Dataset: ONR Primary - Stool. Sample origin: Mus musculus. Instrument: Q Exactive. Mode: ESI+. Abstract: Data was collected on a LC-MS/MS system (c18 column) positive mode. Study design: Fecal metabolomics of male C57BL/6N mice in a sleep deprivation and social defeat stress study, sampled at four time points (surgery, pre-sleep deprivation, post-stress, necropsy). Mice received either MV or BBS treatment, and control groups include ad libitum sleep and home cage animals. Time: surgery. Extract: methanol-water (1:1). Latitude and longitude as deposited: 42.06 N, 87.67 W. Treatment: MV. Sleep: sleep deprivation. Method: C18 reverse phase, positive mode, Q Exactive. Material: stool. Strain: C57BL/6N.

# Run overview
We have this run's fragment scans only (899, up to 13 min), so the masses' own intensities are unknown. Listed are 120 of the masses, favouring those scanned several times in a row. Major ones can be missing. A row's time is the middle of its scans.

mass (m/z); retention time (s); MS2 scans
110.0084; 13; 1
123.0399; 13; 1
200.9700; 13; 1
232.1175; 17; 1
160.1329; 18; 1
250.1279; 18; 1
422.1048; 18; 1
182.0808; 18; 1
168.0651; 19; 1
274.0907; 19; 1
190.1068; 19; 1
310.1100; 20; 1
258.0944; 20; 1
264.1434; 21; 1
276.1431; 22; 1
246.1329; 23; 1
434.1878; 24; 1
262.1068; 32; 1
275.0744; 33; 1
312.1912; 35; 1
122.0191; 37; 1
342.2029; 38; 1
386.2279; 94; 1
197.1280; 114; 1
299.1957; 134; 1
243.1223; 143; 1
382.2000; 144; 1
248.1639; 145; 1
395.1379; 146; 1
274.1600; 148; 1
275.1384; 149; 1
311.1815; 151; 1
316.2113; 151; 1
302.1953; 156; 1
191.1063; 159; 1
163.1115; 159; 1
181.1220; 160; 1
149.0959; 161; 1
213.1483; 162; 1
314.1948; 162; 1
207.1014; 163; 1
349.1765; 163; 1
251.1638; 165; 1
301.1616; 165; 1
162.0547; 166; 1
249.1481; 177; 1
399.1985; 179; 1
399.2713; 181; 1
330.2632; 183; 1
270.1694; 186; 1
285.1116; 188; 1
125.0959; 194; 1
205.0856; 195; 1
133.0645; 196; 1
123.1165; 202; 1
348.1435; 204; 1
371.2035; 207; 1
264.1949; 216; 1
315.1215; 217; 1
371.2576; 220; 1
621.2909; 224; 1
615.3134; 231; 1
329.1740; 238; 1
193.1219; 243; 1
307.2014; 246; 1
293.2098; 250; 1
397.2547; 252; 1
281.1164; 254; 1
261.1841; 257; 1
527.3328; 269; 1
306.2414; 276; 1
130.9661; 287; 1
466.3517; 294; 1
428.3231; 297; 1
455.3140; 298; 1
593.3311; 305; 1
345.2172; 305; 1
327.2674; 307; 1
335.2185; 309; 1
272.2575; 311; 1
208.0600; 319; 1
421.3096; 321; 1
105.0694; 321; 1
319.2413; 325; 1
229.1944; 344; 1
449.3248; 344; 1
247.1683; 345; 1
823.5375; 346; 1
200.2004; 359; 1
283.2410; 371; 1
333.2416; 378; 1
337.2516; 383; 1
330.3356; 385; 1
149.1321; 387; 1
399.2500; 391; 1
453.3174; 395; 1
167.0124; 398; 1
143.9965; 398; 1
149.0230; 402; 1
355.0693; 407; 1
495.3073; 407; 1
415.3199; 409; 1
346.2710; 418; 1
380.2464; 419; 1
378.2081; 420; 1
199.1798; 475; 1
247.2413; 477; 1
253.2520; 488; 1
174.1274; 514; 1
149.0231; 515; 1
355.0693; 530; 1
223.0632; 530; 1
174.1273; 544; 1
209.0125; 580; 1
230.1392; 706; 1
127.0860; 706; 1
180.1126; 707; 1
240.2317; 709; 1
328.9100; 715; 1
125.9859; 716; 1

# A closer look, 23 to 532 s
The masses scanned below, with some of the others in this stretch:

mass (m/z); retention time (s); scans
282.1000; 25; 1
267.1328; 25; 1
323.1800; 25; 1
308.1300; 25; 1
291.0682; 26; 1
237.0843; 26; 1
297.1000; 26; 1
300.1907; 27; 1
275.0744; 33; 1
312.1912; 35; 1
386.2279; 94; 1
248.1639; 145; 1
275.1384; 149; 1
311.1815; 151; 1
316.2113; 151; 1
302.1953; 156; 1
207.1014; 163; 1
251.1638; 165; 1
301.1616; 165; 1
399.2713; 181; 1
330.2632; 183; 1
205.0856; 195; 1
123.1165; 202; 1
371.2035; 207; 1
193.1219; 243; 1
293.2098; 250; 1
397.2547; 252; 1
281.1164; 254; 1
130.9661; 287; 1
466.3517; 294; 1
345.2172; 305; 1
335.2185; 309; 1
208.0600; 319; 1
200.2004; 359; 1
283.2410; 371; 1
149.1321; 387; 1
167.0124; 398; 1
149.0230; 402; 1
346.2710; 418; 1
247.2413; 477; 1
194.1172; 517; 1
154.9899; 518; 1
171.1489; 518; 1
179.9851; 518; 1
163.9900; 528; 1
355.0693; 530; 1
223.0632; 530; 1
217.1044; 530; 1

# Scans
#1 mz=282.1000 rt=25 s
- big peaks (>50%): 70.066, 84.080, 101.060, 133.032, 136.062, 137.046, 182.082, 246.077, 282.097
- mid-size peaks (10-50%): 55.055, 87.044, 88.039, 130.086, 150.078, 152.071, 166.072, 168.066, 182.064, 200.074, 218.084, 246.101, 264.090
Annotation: Ion C10H20NO6S+, likely [M+H]+ of C10H19NO6S; structure open. A better scan would help confirm this. (p = 0.79).
Peak formulas, by exact mass: 55.055: C4H7+; 70.066: C4H8N+; 84.080: C5H10N+; 87.044: C4H7O2+; 88.039: C3H6NO2+; 101.060: C5H9O2+; 130.086: C6H12NO2+; 133.032: C5H9O2S+; 137.046: C7H7NO2+•; 152.071: C8H10NO2+; 168.066: C8H10NO3+; 182.082: C9H12NO3+; 200.074: C9H14NO2S+; 218.084: C9H16NO3S+ (CH2O2 + H2O lost); 264.090: C10H18NO5S+ (H2O lost)

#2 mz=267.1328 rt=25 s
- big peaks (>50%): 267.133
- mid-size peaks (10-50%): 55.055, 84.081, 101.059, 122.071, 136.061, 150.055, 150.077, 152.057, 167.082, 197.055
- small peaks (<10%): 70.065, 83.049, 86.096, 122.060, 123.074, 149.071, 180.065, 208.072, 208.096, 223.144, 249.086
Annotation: Ion formula C13H19N2O4+; adduct and structure open. This ion alone may not settle the call. (p = 0.96).
Peak formulas, by exact mass: 55.055: C4H7+; 70.065: C4H8N+; 83.049: C5H7O+; 84.081: C5H10N+; 86.096: C5H12N+; 101.059: C5H9O2+; 122.060: C7H8NO+; 149.071: C8H9N2O+; 150.055: C8H8NO2+; 167.082: C8H11N2O2+; 180.065: C9H10NO3+ (C4H9NO lost); 197.055: C8H9N2O4+ (C5H10 lost); 208.072: C11H12O4+•; 208.096: C11H14NO3+ (C2H5NO lost); 223.144: C12H19N2O2+ (CO2 lost); 267.133: C13H19N2O4+ (precursor)

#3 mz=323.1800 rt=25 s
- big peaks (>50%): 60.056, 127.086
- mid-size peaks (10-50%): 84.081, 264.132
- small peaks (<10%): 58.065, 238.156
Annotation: Best ion formula, uncertain: C14H23N6O3+. (p = 0.58).
Peak formulas, by exact mass: 58.065: C3H8N+; 84.081: C5H10N+; 127.086: C6H11N2O+; 264.132: C11H16N6O2+•

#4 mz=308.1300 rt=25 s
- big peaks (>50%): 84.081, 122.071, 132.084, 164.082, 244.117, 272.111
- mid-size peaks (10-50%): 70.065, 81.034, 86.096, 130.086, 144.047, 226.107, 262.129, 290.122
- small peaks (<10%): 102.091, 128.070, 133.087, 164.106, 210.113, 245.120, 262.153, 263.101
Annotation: Fragments with one fitting formula: 130.086 C6H12NO2+, 128.070 C6H10NO2+, 102.091 C5H12NO+, 86.096 C5H12N+, 84.081 C5H10N+, 81.034 C5H5O+, 70.065 C4H8N+.

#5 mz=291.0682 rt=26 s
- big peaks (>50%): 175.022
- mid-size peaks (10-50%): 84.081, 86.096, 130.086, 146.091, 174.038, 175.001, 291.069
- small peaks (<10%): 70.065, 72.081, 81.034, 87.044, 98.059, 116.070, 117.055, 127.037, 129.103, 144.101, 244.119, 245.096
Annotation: Ion C10H12N4NaO5+, likely [M+Na]+ of C10H12N4O5; structure open. A better scan would help confirm this. (p = 0.77).
Ranked candidates for C10H12N4O5 [M+Na]+: O=c1[nH]c(=O)c2ncn(C3CC(O)C(CO)O3)c2[nH]1, p=13%; xanthosine, O=c1nc(O)c2c(ncn2C2CC(O)C(CO)O2)[nH]1, p=4%; not listed, p=83%
Peak formulas, by exact mass: 70.065: C4H8N+; 72.081: C4H10N+; 81.034: C5H5O+; 84.081: C5H10N+; 87.044: C4H7O2+; 98.059: C5H8NO+; 116.070: C5H10NO2+; 117.055: C5H9O3+; 127.037: C4H8NaO3+; 174.038: C4H6N4O4+•; 175.022: C5H4N4NaO2+; 291.069: C10H12N4NaO5+ (precursor)

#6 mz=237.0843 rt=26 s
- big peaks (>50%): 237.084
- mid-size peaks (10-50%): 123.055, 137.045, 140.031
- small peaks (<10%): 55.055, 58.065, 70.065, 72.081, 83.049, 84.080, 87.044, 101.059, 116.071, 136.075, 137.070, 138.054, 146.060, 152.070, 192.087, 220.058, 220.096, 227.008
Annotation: Best ion formula, uncertain: C9H14N2NaO4+. (p = 0.74).
Peak formulas, by exact mass: 55.055: C4H7+; 58.065: C3H8N+; 70.065: C4H8N+; 72.081: C4H10N+; 83.049: C5H7O+; 84.080: C5H10N+; 87.044: C4H7O2+; 101.059: C5H9O2+; 116.071: C5H10NO2+; 123.055: C6H7N2O+; 136.075: C8H10NO+; 137.070: C7H9N2O+; 138.054: C7H8NO2+ (C2H6NNaO2 lost); 140.031: C4H7NNaO3+ (C5H7NO lost); 146.060: C9H8NO+; 152.070: C8H10NO2+ (CH4NNaO2 lost); 220.058: C9H11NNaO4+ (NH3 lost); 237.084: C9H14N2NaO4+ (precursor)

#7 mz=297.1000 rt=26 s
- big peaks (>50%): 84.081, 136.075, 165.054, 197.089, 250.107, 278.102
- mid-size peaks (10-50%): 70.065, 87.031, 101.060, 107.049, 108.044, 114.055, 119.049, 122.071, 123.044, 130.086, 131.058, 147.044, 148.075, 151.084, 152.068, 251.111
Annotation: Fragments with one fitting formula: 130.086 C6H12NO2+, 123.044 C7H7O2+, 122.071 C6H8N3+, 114.055 C5H8NO2+, 108.044 C6H6NO+, 101.060 C5H9O2+, 84.081 C5H10N+, 70.065 C4H8N+.

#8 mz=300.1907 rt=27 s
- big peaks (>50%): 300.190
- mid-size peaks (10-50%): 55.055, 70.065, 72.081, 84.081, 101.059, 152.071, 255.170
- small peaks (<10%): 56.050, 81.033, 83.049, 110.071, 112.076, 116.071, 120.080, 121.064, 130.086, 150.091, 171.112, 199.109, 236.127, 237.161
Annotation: Best ion formula, uncertain: C14H26N3O4+. A better scan would help confirm this. (p = 0.77).
Peak formulas, by exact mass: 55.055: C4H7+; 56.050: C3H6N+; 70.065: C4H8N+; 72.081: C4H10N+; 81.033: C5H5O+; 83.049: C5H7O+; 84.081: C5H10N+; 101.059: C5H9O2+; 110.071: C5H8N3+; 112.076: C6H10NO+; 116.071: C5H10NO2+; 120.080: C8H10N+; 121.064: C8H9O+; 130.086: C6H12NO2+; 150.091: C9H12NO+; 152.071: C8H10NO2+; 171.112: C8H15N2O2+; 199.109: C12H13N3+•; 236.127: C13H18NO3+; 255.170: C13H23N2O3+ (CH3NO lost); 300.190: C14H26N3O4+ (precursor)

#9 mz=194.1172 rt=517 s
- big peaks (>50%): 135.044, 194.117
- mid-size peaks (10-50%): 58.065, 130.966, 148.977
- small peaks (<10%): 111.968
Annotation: Tentatively (4-carboxyphenyl)methyl-trimethylazanium, C[N+](C)(C)Cc1ccc(C(=O)O)cc1 (C11H16NO2, [M]+). (p = 0.52).
Ranked candidates for C11H16NO2 [M]+: (4-carboxyphenyl)methyl-trimethylazanium, C[N+](C)(C)Cc1ccc(C(=O)O)cc1, p=52%; not listed, p=48%
Peak formulas, by exact mass: 58.065: C3H8N+; 135.044: C8H7O2+ (C3H9N lost); 194.117: C11H16NO2+ (precursor)

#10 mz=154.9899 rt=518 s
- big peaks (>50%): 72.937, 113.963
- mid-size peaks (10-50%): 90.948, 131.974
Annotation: Reads as inorganic or metal-containing ion. (p = 0.80)

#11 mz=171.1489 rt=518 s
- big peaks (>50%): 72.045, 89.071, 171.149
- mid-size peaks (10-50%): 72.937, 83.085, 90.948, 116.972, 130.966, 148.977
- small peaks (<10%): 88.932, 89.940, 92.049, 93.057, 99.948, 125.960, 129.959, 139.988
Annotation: Tentatively 3-Cyclohexyl-1,1-dimethylurea, CN(C)C(=O)NC1CCCCC1 (C9H18N2O, [M+H]+). (p = 0.58).
Ranked candidates for C9H18N2O [M+H]+: 3-Cyclohexyl-1,1-dimethylurea, CN(C)C(=O)NC1CCCCC1, p=58%; not listed, p=42%
Peak formulas, by exact mass: 72.045: C3H6NO+ (C6H13N lost); 83.085: C6H11+ (C3H8N2O lost); 89.071: C3H9N2O+ (C6H10 lost); 92.049: C6H6N+; 171.149: C9H19N2O+ (precursor)

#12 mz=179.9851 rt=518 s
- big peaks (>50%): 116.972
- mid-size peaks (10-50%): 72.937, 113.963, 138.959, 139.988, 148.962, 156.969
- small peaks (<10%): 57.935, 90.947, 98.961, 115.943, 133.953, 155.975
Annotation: Likely iron adduct ion: FeC5H6N3O+. (p = 0.97)

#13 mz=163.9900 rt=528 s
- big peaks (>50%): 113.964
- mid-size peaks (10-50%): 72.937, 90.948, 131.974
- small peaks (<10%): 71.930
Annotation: Reads as inorganic or metal-containing ion. (p = 0.80)

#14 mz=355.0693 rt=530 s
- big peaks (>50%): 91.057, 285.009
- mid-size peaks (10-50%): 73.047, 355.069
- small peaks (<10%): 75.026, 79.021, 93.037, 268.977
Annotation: Reads as siloxane background ion. (p = 0.95)

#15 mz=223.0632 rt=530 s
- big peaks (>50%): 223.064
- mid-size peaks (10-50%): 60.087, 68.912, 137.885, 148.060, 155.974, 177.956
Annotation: Reads as inorganic or metal-containing ion. A better scan would help confirm this. (p = 0.78)

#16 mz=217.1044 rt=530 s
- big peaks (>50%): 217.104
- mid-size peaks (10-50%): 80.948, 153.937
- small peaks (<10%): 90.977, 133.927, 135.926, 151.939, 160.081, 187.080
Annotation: Reads as inorganic or metal-containing ion. (p = 0.80)

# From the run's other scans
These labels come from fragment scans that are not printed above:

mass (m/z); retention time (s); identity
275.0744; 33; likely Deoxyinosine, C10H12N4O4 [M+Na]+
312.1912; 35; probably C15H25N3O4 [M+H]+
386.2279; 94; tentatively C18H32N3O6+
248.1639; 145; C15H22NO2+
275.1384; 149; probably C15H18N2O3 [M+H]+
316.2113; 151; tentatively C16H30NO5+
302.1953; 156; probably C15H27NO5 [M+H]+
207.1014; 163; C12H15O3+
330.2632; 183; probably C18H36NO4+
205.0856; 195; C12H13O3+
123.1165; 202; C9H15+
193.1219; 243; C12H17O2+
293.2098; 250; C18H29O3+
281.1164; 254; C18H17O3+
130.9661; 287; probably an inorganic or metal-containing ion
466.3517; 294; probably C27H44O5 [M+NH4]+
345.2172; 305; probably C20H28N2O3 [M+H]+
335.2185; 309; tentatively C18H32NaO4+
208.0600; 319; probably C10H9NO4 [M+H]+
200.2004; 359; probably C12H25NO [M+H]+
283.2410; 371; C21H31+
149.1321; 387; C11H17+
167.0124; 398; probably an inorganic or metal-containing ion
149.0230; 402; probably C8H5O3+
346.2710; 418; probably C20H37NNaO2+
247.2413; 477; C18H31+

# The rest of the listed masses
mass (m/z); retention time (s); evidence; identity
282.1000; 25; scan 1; probably C10H19NO6S [M+H]+
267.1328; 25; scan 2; probably C13H19N2O4+
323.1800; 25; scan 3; tentatively C14H23N6O3+
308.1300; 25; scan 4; unknown
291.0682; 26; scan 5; probably C10H12N4O5 [M+Na]+
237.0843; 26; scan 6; tentatively C9H14N2NaO4+
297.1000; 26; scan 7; unknown
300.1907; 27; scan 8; tentatively C14H26N3O4+
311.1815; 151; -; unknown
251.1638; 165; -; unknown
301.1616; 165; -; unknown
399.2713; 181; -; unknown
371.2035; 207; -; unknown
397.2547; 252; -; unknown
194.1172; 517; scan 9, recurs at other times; tentatively (4-carboxyphenyl)methyl-trimethylazanium, C11H16NO2 [M]+, usually a lab contaminant (perhaps background, or a peak's tail)
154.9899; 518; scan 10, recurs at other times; probably an inorganic or metal-containing ion (perhaps background, or a peak's tail)
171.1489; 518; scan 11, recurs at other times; tentatively 3-Cyclohexyl-1,1-dimethylurea, C9H18N2O [M+H]+ (perhaps background, or a peak's tail)
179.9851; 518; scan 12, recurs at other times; probably an iron adduct ion (perhaps background, or a peak's tail)
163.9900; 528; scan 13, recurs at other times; probably an inorganic or metal-containing ion (perhaps background, or a peak's tail)
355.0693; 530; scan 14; probably a siloxane background ion
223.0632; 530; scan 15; probably an inorganic or metal-containing ion
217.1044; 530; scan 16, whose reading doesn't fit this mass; unknown